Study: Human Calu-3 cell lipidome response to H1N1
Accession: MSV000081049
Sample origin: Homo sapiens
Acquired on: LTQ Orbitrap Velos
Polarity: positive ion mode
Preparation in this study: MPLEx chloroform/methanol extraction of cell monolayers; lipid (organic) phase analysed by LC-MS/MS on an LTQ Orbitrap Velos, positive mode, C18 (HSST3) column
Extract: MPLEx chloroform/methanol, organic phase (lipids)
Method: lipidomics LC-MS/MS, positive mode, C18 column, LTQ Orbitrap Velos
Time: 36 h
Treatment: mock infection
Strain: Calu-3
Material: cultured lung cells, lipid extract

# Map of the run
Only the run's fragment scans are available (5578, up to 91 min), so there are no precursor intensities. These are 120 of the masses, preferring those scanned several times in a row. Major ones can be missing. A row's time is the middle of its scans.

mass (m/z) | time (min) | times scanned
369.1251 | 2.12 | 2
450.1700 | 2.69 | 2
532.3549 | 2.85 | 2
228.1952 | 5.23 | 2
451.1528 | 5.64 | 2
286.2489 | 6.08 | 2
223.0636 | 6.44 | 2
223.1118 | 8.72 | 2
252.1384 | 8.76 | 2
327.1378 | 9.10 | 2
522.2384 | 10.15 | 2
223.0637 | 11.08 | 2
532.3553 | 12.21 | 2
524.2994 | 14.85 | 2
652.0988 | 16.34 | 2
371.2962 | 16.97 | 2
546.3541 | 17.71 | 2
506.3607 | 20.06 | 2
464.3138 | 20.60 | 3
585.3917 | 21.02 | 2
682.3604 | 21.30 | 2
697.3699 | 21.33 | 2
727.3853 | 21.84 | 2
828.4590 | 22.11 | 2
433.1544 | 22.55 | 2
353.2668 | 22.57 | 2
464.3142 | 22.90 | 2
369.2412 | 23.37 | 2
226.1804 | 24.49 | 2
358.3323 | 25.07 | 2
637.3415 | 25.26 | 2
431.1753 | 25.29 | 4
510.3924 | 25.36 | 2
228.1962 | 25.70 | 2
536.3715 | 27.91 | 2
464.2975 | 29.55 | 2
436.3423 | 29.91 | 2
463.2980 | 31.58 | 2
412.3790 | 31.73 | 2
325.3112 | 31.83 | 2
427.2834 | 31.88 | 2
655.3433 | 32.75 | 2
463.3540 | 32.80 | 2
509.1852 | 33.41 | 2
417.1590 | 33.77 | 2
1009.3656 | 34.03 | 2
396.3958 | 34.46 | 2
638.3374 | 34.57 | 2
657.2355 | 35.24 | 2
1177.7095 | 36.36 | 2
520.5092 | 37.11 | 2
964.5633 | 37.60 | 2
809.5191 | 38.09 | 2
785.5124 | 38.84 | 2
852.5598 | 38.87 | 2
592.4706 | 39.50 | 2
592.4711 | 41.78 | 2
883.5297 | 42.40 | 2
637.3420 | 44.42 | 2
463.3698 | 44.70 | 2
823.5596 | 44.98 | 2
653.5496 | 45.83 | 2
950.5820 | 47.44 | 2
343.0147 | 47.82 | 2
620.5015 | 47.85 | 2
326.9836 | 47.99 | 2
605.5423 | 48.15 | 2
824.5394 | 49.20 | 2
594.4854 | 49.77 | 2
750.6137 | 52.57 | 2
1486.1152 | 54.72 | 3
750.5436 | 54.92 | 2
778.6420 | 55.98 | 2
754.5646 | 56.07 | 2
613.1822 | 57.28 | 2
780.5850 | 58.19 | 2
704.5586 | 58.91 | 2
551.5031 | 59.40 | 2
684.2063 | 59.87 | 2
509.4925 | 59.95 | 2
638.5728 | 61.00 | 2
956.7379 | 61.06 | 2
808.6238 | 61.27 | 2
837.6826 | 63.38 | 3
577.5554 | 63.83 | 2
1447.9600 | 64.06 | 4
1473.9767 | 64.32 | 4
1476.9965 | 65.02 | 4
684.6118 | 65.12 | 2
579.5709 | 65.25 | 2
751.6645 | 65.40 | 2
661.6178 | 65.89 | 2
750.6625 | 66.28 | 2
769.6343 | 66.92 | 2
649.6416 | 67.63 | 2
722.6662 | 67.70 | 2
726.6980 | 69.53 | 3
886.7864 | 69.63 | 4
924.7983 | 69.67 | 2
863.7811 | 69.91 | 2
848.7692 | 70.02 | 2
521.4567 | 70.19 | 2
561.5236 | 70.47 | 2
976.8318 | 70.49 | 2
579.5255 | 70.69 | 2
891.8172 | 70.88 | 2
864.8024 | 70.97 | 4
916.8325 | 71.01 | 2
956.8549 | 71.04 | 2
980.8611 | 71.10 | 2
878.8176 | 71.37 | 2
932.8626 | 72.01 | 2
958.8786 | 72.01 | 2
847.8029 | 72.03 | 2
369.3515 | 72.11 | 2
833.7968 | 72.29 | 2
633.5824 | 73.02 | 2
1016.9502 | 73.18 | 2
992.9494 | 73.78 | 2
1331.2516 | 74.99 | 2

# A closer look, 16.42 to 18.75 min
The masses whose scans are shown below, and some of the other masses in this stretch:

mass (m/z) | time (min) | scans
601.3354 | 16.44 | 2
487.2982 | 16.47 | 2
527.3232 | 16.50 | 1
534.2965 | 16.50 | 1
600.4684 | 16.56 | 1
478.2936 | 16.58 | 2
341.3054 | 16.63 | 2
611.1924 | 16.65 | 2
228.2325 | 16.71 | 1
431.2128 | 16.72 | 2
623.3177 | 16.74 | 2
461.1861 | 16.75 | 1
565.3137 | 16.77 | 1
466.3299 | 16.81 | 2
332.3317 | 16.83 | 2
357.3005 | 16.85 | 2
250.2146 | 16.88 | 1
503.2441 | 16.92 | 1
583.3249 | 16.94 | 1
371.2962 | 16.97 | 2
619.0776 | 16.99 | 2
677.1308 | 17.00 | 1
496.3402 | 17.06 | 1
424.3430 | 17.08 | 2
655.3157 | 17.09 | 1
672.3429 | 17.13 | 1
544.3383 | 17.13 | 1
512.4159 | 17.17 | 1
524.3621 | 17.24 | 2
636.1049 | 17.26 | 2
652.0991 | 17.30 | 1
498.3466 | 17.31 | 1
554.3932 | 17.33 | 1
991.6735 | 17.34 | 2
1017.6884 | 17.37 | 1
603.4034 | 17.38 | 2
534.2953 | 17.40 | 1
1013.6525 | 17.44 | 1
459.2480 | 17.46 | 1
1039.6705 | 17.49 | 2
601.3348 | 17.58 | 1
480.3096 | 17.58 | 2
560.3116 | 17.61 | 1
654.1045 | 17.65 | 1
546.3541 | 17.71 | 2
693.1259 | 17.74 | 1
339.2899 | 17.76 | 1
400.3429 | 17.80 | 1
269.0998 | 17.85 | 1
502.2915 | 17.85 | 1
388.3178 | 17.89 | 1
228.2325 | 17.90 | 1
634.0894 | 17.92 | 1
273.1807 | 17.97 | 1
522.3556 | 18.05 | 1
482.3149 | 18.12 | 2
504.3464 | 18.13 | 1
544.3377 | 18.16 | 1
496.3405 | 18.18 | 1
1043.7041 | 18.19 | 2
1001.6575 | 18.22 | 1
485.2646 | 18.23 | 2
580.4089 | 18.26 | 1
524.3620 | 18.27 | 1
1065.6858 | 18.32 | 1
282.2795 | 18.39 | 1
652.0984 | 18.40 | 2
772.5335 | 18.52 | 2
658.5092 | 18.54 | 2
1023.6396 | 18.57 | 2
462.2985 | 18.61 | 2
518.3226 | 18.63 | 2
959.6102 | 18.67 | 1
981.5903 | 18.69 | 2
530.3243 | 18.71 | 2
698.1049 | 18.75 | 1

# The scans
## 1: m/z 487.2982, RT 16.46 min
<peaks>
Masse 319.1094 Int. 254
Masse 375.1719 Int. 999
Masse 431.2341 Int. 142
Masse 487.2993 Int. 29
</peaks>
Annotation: C29H44O4P+; most likely C29H43O4P as [M+H]+. No structure assigned. (p = 0.94).
Structure candidates for C29H43O4P [M+H]+, most likely first:
CC(C)(C)c1cc2c(c(C(C)(C)C)c1)OP(=O)(O)Oc1c(cc(C(C)(C)C)cc1C(C)(C)C)C2, p=0.48
CC(C)(C)c1ccc2c(C(C)(C)C)c1Cc1c(C(C)(C)C)ccc(c1C(C)(C)C)OP(=O)(O)O2, p=0.04
COP1(=O)Oc2c(cc(C(C)(C)C)cc2C(C)(C)C)-c2cc(C(C)(C)C)cc(C(C)(C)C)c2O1, p=0.04
CC(C)(C)c1cc2c(c(C(C)(C)C)c1)Cc1c(cc(C(C)(C)C)cc1C(C)(C)C)OP(=O)(O)O2, p=0.04
something else, p=0.40
Peak formulas, by exact mass:
319.1094 C17H20O4P+
375.1719 C21H28O4P+
431.2341 C25H36O4P+ (loss of C4H8)
487.2993 precursor

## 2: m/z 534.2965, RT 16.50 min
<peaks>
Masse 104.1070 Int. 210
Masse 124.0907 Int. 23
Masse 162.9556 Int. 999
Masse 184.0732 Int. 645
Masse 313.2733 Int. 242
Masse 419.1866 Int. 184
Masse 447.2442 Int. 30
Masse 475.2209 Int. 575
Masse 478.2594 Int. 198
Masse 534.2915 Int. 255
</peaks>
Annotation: A weak lead: LPC 16:0, C24H50NO7P, [M+K]+. (p = 0.61).
Peak formulas, by exact mass:
104.1070 C5H14NO+
162.9556 C2H5KO4P+
313.2733 C19H37O3+
475.2209 C21H41KO7P+ (loss of C3H9N)
534.2915 precursor

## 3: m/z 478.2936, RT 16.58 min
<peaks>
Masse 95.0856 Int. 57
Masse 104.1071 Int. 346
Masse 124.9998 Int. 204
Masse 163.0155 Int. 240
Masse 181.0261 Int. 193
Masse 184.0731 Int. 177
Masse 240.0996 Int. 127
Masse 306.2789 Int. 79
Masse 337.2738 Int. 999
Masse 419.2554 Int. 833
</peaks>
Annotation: The ion is C23H45NO7P+. (p = 1.00).
Peak formulas, by exact mass:
95.0856 C7H11+
104.1071 C5H14NO+
124.9998 C2H6O4P+
163.0155 C5H8O4P+
181.0261 C5H10O5P+
184.0731 C5H15NO4P+
240.0996 C8H19NO5P+
306.2789 C20H36NO+
337.2738 C21H37O3+
419.2554 C21H40O6P+ (loss of C2H5NO)

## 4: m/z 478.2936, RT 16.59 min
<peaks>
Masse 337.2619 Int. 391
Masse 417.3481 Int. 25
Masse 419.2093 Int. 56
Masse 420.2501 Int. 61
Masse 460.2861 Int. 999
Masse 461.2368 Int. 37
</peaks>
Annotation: The ion is C23H45NO7P+. A better scan would help confirm this.

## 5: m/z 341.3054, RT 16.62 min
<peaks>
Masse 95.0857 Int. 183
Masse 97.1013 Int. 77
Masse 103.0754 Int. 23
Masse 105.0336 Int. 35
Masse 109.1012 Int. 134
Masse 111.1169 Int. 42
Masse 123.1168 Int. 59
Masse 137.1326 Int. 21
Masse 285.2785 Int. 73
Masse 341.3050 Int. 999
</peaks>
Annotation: The ion is C21H41O3+. (p = 1.00). Likely class: Glycerolipids.
Peak formulas, by exact mass:
95.0857 C7H11+
97.1013 C7H13+
103.0754 C5H11O2+
109.1012 C8H13+
111.1169 C8H15+
123.1168 C9H15+
137.1326 C10H17+
285.2785 C18H37O2+ (loss of C3H4O)
341.3050 precursor

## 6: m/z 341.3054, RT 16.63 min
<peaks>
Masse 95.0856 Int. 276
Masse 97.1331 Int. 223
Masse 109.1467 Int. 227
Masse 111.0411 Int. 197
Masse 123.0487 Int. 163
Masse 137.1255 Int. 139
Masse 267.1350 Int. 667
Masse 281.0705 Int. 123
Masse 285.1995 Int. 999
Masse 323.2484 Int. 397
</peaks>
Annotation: Best ion formula, uncertain: C21H41O3+.

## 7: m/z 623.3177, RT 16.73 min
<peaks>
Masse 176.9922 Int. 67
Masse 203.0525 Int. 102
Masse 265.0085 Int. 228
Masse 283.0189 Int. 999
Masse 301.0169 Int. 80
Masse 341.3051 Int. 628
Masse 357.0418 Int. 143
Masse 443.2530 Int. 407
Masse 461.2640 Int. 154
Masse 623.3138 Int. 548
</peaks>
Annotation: [M+Na]+ of LPI 18:0, C27H53O12P. (p = 0.93).
Peak formulas, by exact mass:
176.9922 C3H7NaO5P+
203.0525 C6H12NaO6+
265.0085 C6H11NaO8P+
283.0189 C6H13NaO9P+
341.3051 C21H41O3+
443.2530 C21H41NaO6P+
461.2640 C21H43NaO7P+
623.3138 precursor

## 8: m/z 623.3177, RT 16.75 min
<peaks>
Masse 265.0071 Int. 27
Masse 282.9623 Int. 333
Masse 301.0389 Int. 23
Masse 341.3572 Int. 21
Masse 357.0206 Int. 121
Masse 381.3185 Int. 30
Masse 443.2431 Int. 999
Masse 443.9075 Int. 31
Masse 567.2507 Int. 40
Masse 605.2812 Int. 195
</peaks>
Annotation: The ion is C27H53NaO12P+. A better scan would help confirm this.

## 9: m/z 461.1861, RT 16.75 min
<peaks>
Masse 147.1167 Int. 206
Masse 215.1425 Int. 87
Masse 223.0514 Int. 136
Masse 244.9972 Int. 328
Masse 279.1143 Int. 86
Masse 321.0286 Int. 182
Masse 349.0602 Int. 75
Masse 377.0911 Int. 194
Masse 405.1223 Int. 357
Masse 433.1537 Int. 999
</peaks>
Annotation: Best ion formula, uncertain: C21H35O7P2+. This ion alone may not settle the call. (p = 0.64).
Peak formulas, by exact mass:
147.1167 C11H15+
215.1425 C15H19O+
223.0514 C11H12O3P+
244.9972 C5H11O7P2+
279.1143 C15H20O3P+
321.0286 C11H15O7P2+
349.0602 C13H19O7P2+
377.0911 C15H23O7P2+ (loss of C6H12)
405.1223 C17H27O7P2+ (loss of C4H8)
433.1537 C19H31O7P2+ (loss of C2H4)

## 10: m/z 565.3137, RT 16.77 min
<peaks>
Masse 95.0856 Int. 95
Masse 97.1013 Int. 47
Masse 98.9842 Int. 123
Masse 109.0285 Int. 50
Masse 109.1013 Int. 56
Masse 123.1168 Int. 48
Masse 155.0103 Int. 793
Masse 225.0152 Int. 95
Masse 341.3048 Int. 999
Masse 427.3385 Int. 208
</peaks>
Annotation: Best ion formula, uncertain: C27H50O10P+. (p = 0.89). Likely class: Glycerophospholipids.
Peak formulas, by exact mass:
95.0856 C7H11+
97.1013 C7H13+
98.9842 H4O4P+
109.0285 C6H5O2+
109.1013 C8H13+
123.1168 C9H15+
155.0103 C3H8O5P+
225.0152 C6H10O7P+
341.3048 C21H41O3+

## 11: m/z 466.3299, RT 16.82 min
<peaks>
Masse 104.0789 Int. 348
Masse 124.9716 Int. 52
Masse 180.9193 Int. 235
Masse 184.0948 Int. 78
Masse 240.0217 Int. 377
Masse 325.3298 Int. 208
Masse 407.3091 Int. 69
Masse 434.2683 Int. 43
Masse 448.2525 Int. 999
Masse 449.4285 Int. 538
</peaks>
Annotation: The ion is C23H49NO6P+. A better scan would help confirm this.

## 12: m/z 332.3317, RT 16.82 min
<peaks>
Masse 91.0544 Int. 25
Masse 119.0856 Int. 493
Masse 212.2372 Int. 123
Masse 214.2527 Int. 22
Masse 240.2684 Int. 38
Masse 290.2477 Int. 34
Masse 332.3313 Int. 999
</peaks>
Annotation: The ion is C23H42N+. (p = 1.00).
Peak formulas, by exact mass:
91.0544 C7H7+
119.0856 C9H11+
212.2372 C14H30N+
214.2527 C14H32N+
240.2684 C16H34N+ (loss of C7H8)
332.3313 precursor

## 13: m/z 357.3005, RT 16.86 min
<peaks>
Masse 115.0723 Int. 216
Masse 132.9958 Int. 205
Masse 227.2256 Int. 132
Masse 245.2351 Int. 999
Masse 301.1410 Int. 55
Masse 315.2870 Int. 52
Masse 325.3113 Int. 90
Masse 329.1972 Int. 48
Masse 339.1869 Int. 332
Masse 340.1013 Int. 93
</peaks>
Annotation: Best ion formula, uncertain: C21H41O4+. Some main peaks are unassigned, so the spectrum may be mixed.

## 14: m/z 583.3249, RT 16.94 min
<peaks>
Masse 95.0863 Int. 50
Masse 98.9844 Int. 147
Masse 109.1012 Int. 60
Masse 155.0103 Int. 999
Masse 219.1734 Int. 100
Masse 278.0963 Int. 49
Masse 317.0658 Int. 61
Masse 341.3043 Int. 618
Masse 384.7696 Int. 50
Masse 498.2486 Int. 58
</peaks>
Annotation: A weak lead: LPI 18:0, C27H53O12P, [M+H-H2O]+. (p = 0.61).
Peak formulas, by exact mass:
95.0863 C7H11+
98.9844 H4O4P+
109.1012 C8H13+
155.0103 C3H8O5P+
219.1734 C15H23O+
341.3043 C21H41O3+

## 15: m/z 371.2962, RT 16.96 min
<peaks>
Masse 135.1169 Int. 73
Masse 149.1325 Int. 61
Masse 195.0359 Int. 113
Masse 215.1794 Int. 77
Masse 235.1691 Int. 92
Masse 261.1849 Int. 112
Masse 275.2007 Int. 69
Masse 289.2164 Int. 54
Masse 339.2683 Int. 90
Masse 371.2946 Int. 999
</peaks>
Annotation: The ion is C25H39O2+. (p = 1.00).
Peak formulas, by exact mass:
135.1169 C10H15+
149.1325 C11H17+
215.1794 C16H23+
235.1691 C15H23O2+
261.1849 C17H25O2+
275.2007 C18H27O2+ (loss of C7H12)
289.2164 C19H29O2+ (loss of C6H10)
339.2683 C24H35O+ (loss of CH4O)
371.2946 precursor

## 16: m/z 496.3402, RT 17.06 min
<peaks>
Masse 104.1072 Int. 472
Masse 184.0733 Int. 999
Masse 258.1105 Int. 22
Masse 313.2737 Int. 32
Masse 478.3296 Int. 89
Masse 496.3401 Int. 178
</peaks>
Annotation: [M+H]+ of LPC 16:0, C24H50NO7P (rule-based lipid annotation). Branching and the place of the chain on the backbone are not determined.
Peak formulas, by exact mass:
104.1072 C5H14NO+
184.0733 C5H15NO4P+
478.3296 C24H49NO6P+ (loss of H2O)
496.3401 precursor

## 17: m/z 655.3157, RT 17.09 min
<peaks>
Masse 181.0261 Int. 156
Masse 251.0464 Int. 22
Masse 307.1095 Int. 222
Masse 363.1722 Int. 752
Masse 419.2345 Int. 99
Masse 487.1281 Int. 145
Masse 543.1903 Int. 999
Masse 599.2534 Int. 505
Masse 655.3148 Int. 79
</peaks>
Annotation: Neutral losses: C4H8 to 599.2534. Tentative formulas, best first: C40H44N2NaO5+ 0.38. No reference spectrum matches.

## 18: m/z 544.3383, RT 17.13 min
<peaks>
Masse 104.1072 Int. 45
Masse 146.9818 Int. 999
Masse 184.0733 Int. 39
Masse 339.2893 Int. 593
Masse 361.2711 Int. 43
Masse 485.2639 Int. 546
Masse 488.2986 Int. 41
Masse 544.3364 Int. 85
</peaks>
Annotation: C26H52NNaO7P+; most likely C26H52NO7P as [M+Na]+. No structure assigned. (p = 0.99).
Peak formulas, by exact mass:
104.1072 C5H14NO+
146.9818 C2H5NaO4P+
339.2893 C21H39O3+
361.2711 C21H38NaO3+
485.2639 C23H43NaO7P+ (loss of C3H9N)
544.3364 precursor

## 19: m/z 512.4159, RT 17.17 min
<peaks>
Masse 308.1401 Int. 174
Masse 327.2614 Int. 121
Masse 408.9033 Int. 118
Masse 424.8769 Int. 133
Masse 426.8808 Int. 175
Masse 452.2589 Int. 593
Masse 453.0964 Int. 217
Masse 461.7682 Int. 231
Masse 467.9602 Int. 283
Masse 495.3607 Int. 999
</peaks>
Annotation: The ion is C26H58NO8+. A better scan would help confirm this. Some main peaks are unassigned, so the spectrum may be mixed.

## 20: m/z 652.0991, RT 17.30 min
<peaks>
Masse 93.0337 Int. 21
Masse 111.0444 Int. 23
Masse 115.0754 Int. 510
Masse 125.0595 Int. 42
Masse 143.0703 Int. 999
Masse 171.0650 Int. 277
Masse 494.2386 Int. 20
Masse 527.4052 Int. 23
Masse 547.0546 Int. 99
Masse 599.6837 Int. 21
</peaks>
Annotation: Tentative formulas, best first: C23H26NO21+ 0.68. Assuming C23H26NO21+: assigned product ions: 547.0546 C20H19O18+, 171.0650 C8H11O4+, 143.0703 C7H11O3+, 125.0595 C7H9O2+, 115.0754 C6H11O2+. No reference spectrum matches.

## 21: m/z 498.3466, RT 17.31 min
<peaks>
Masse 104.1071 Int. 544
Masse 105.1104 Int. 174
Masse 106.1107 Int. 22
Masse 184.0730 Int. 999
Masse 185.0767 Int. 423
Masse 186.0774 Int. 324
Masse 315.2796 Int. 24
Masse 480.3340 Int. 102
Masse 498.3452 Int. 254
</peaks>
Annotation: Best ion formula, uncertain: C24H51NO7P+. The selected precursor is its M+2 isotope peak. (p = 0.86)

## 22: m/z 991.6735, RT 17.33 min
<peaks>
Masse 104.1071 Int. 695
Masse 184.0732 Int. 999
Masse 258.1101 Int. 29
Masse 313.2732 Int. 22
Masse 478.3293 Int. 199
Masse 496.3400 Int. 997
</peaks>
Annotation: The ion is C48H101N2O14P2+. (p = 0.99).
Peak formulas, by exact mass:
104.1071 C5H14NO+
184.0732 C5H15NO4P+
478.3293 C24H49NO6P+

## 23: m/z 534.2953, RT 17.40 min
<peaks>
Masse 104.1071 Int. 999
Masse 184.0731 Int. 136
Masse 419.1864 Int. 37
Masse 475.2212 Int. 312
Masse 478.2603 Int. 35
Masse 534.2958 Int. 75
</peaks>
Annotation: A weak lead: LPC 16:0, C24H50NO7P, [M+K]+. (p = 0.51).
Peak formulas, by exact mass:
104.1071 C5H14NO+
475.2212 C21H41KO7P+ (loss of C3H9N)
534.2958 precursor

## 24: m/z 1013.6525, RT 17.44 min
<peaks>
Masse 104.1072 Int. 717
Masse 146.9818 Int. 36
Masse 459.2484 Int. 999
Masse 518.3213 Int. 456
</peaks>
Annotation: Comes out with scan 23, and together they fit one molecule, C24H50NO7P, as [M+K]+ there and [2M+Na]+ here. That would make the ion C48H100N2NaO14P2+.
Peak formulas, by exact mass:
104.1072 C5H14NO+
518.3213 C24H50NNaO7P+

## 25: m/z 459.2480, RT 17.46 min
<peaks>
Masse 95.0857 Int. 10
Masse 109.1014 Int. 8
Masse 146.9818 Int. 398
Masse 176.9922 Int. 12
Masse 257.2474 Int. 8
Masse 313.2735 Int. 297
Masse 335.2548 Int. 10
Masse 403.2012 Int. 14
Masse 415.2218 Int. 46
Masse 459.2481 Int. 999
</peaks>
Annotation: [M+Na]+ of C21H41O7P; a weak lead is C=COP(=O)(O)OCC(O)COC(=O)CCCCCCCCCCCCCCC or something close to it. (p = 0.51). Likely class: Glycerophospholipids.
Structure candidates for C21H41O7P [M+Na]+, most likely first:
C=COP(=O)(O)OCC(O)COC(=O)CCCCCCCCCCCCCCC, p=0.25
CCCCCCCCCCCCCCCC(=O)OCC(O)COP1(=O)OCCO1 (in silico), p=0.10
something else, p=0.65
Peak formulas, by exact mass:
146.9818 C2H5NaO4P+
313.2735 C19H37O3+
415.2218 C19H37NaO6P+ (loss of C2H4O)
459.2481 precursor

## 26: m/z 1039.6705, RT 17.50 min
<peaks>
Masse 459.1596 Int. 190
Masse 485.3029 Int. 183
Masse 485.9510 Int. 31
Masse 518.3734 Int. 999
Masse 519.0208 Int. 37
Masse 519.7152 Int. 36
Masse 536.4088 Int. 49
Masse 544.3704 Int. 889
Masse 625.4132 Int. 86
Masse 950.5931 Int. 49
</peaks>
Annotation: A weak lead: LPC 18:2, C26H50NO7P, [2M+H]+. This ion alone may not settle the call. (p = 0.68).
Peak formulas, by exact mass:
518.3734 C24H58NO6P2+

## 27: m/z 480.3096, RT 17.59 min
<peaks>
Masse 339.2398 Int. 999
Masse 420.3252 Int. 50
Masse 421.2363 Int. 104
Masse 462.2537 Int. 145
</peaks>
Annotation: Probably LPE 18:1, C23H46NO7P, as [M+H]+. A better scan would help confirm this. (p = 0.74).
Peak formulas, by exact mass:
339.2398 C19H33NO4+•
421.2363 C20H38O7P+ (loss of C3H9N)

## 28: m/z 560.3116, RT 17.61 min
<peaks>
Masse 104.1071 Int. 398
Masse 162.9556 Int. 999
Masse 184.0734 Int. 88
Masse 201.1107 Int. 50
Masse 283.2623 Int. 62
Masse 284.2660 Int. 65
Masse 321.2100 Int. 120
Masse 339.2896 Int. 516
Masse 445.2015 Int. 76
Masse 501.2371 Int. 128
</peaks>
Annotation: A weak lead: LPC 18:1, C26H52NO7P, [M+K]+. (p = 0.67).
Peak formulas, by exact mass:
104.1071 C5H14NO+
162.9556 C2H5KO4P+
283.2623 C18H35O2+
339.2896 C21H39O3+
501.2371 C23H43KO7P+ (loss of C3H9N)

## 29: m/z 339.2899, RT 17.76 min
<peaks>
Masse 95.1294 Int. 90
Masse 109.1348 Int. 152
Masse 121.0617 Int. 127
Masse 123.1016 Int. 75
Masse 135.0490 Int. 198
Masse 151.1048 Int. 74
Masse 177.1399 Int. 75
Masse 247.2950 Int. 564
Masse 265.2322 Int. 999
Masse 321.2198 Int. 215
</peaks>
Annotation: The ion is C21H39O3+. A better scan would help confirm this. Some main peaks are unassigned, so the spectrum may be mixed.

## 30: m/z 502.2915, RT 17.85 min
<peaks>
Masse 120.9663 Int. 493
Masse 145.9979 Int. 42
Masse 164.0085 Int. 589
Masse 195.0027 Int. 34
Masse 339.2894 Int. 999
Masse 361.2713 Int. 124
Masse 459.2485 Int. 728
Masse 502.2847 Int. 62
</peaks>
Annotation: [M+Na]+ of C23H46NO7P. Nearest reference: LPE 18:1; the fit is partial. The chain is known only by its carbons and double bonds.
Peak formulas, by exact mass:
145.9979 C2H6NNaO3P+
164.0085 C2H8NNaO4P+
195.0027 C3H9NaO6P+
339.2894 C21H39O3+
361.2713 C21H38NaO3+
459.2485 C21H41NaO7P+ (loss of C2H5N)
502.2847 precursor

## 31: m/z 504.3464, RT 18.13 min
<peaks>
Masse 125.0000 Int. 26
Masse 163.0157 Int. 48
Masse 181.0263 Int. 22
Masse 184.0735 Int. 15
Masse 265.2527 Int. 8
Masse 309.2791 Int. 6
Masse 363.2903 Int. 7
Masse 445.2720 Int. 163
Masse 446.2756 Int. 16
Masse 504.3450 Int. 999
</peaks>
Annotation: The ion is C26H51NO6P+. (p = 0.98).
Peak formulas, by exact mass:
125.0000 C2H6O4P+
163.0157 C5H8O4P+
181.0263 C5H10O5P+
184.0735 C5H15NO4P+
265.2527 C18H33O+
445.2720 C23H42O6P+ (loss of C3H9N)
504.3450 precursor

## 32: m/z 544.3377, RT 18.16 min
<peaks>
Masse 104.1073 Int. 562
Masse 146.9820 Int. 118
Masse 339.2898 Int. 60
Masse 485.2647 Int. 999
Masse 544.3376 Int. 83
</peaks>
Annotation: [M+Na]+ of LPC 18:1, C26H52NO7P; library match, given at the level the spectrum supports.
Peak formulas, by exact mass:
104.1073 C5H14NO+
146.9820 C2H5NaO4P+
339.2898 C21H39O3+
485.2647 C23H43NaO7P+ (loss of C3H9N)
544.3376 precursor

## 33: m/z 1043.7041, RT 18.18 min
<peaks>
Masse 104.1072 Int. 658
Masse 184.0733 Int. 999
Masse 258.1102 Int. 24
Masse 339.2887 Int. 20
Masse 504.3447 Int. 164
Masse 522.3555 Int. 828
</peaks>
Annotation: Elutes with scan 32, and the two masses fit one molecule, C26H52NO7P, as [M+Na]+ there and [2M+H]+ here. The ion is then C52H105N2O14P2+.
Peak formulas, by exact mass:
104.1072 C5H14NO+
184.0733 C5H15NO4P+
504.3447 C26H51NO6P+

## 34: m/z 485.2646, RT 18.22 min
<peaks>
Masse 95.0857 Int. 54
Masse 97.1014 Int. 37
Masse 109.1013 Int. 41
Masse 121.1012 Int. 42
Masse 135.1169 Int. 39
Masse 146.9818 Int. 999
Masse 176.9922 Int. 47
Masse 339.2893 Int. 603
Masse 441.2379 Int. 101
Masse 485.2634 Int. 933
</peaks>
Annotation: Best ion formula, uncertain: C23H43NaO7P+. (p = 0.61).
Peak formulas, by exact mass:
95.0857 C7H11+
109.1013 C8H13+
121.1012 C9H13+
146.9818 C2H5NaO4P+
176.9922 C3H7NaO5P+
339.2893 C21H39O3+
441.2379 C21H39NaO6P+ (loss of C2H4O)
485.2634 precursor

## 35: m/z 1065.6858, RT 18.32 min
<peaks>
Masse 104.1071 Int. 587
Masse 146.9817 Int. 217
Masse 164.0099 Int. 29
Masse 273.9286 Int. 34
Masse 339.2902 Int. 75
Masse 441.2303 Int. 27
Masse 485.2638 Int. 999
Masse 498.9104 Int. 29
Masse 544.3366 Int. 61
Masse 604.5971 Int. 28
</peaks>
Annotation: The ion is C52H104N2NaO14P2+. (p = 0.99).
Peak formulas, by exact mass:
104.1071 C5H14NO+
146.9817 C2H5NaO4P+

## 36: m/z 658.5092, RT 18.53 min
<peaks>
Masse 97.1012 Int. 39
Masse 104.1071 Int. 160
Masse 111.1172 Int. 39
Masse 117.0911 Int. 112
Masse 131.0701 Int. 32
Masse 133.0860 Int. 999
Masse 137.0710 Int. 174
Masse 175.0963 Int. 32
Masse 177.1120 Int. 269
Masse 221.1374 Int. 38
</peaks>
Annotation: C33H72NO11+; most likely C33H68O11 as [M+NH4]+. No structure assigned. (p = 0.94). Likely class: Organooxygen compounds.
Structure candidates for C33H68O11 [M+NH4]+, most likely first:
CC(C)CCCCCCCCCCOCCOCCOCCOCCOCCOCCOCCOCCOCCOCCO, p=0.24
C13-Alcohol-10-ethoxylate, CCCCCCCCCCCCCOCCOCCOCCOCCOCCOCCOCCOCCOCCOCCO, p=0.20
something else, p=0.56
Peak formulas, by exact mass:
117.0911 C6H13O2+
133.0860 C6H13O3+
177.1120 C8H17O4+

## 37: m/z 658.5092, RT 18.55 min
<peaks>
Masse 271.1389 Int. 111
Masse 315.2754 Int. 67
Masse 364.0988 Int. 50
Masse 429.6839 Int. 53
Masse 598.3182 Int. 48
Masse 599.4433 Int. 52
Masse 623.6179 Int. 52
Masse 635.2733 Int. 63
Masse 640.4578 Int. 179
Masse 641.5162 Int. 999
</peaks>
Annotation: The ion is C33H72NO11+. A better scan would help confirm this. Some main peaks are unassigned, so the spectrum may be mixed.

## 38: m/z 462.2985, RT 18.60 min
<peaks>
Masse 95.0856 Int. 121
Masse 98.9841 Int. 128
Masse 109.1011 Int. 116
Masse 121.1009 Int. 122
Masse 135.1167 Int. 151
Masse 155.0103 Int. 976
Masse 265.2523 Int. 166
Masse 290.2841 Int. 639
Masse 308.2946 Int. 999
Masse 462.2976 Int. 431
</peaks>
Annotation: Best ion formula, uncertain: C23H45NO6P+. This ion alone may not settle the call. (p = 0.74).
Peak formulas, by exact mass:
95.0856 C7H11+
98.9841 H4O4P+
109.1011 C8H13+
121.1009 C9H13+
135.1167 C10H15+
155.0103 C3H8O5P+
265.2523 C18H33O+
290.2841 C20H36N+
308.2946 C20H38NO+
462.2976 precursor

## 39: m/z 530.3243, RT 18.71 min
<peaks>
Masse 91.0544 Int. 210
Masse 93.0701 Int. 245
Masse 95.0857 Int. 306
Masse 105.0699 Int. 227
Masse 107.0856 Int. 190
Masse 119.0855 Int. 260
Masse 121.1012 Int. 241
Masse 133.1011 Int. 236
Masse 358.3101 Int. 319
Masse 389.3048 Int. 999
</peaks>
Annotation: The ion is C27H49NO7P+. (p = 1.00). Likely class: Glycerophospholipids.
Peak formulas, by exact mass:
91.0544 C7H7+
93.0701 C7H9+
95.0857 C7H11+
105.0699 C8H9+
107.0856 C8H11+
119.0855 C9H11+
121.1012 C9H13+
133.1011 C10H13+
358.3101 C24H40NO+
389.3048 C25H41O3+

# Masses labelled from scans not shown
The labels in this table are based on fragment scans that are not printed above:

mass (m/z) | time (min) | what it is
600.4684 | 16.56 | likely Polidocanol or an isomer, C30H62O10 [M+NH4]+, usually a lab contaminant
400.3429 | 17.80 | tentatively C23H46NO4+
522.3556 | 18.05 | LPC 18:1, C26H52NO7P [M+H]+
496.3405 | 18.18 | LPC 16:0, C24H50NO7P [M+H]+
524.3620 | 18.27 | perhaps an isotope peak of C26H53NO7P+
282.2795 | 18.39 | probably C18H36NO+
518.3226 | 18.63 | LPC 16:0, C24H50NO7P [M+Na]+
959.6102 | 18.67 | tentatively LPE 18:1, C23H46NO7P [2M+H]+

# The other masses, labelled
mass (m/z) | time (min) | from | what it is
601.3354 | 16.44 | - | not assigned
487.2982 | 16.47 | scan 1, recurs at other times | probably C29H43O4P [M+H]+ (perhaps background, or a peak's tail)
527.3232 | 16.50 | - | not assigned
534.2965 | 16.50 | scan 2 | tentatively LPC 16:0, C24H50NO7P [M+K]+
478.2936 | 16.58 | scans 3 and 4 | C23H45NO7P+
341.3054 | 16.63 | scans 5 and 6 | C21H41O3+
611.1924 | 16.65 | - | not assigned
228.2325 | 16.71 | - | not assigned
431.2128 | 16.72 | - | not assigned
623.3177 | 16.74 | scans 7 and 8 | LPI 18:0, C27H53O12P [M+Na]+
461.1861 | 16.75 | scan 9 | tentatively C21H35O7P2+
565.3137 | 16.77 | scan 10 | tentatively C27H50O10P+
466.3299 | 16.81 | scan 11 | probably C23H49NO6P+
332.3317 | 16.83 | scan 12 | C23H42N+
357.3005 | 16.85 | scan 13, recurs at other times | tentatively C21H41O4+ (the spectrum may be mixed) (perhaps background, or a peak's tail)
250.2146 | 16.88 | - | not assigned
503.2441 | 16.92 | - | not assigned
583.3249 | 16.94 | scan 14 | tentatively LPI 18:0, C27H53O12P [M+H-H2O]+
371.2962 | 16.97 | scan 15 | C25H39O2+
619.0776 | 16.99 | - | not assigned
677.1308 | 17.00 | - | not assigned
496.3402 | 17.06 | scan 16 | LPC 16:0, C24H50NO7P [M+H]+
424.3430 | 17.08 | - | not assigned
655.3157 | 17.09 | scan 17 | not assigned
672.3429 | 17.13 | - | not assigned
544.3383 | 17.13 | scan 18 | probably C26H52NO7P [M+Na]+
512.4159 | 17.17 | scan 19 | probably C26H58NO8+ (the spectrum may be mixed)
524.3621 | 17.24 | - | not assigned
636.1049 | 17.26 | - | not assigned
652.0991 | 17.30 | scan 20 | not assigned
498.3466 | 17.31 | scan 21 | perhaps an isotope peak of C24H51NO7P+
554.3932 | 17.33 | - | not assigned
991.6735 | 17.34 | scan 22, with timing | probably [2M+H]+ of the molecule that gives 534.2953 (tentatively LPC 16:0)
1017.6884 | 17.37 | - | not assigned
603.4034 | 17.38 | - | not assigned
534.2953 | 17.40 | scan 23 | tentatively LPC 16:0, C24H50NO7P [M+K]+
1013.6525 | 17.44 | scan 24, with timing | probably [2M+Na]+ of the molecule that gives 534.2953 (tentatively LPC 16:0)
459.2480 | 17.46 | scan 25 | tentatively C=COP(=O)(O)OCC(O)COC(=O)CCCCCCCCCCCCCCC or an isomer, C21H41O7P [M+Na]+
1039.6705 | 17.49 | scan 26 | tentatively LPC 18:2, C26H50NO7P [2M+H]+
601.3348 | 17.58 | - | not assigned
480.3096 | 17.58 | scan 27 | likely LPE 18:1, C23H46NO7P [M+H]+
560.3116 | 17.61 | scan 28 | tentatively LPC 18:1, C26H52NO7P [M+K]+
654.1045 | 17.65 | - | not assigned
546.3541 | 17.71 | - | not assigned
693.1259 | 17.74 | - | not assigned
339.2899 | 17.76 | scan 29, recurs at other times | probably C21H39O3+ (the spectrum may be mixed) (perhaps background, or a peak's tail)
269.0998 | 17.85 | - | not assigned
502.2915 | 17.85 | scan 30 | tentatively LPE 18:1 or an isomer, C23H46NO7P [M+Na]+
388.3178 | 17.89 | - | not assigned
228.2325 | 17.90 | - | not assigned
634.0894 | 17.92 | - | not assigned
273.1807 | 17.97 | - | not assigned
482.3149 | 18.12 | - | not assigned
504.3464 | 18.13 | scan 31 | C26H51NO6P+
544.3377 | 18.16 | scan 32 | putatively LPC 18:1, C26H52NO7P [M+Na]+
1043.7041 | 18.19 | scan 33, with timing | probably [2M+H]+ of the molecule that gives 544.3377 (putatively LPC 18:1)
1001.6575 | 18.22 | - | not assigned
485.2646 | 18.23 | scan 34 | tentatively C23H43NaO7P+
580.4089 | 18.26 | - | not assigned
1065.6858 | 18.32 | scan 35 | C52H104N2NaO14P2+
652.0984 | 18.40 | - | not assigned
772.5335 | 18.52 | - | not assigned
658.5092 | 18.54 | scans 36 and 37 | probably C33H68O11 [M+NH4]+
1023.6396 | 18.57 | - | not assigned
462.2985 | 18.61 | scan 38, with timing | probably [M+H-H2O]+ of the molecule that gives 959.6102 (tentatively LPE 18:1)
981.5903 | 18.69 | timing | probably [2M+Na]+ of the molecule that gives 959.6102 (tentatively LPE 18:1)
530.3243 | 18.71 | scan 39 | C27H49NO7P+
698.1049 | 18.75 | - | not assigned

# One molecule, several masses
- At 17.40 min, 3 masses probably come from one molecule, tentatively LPC 16:0 (C24H50NO7P): 534.2953 [M+K]+, 991.6735 [2M+H]+ and 1013.6525 [2M+Na]+.
- At 18.16 min, 2 masses probably come from one molecule, putatively LPC 18:1 (C26H52NO7P): 544.3377 [M+Na]+ and 1043.7041 [2M+H]+.
- At 18.67 min, 3 masses probably come from one molecule, tentatively LPE 18:1 (C23H46NO7P): 959.6102 [2M+H]+, 462.2985 [M+H-H2O]+ and 981.5903 [2M+Na]+.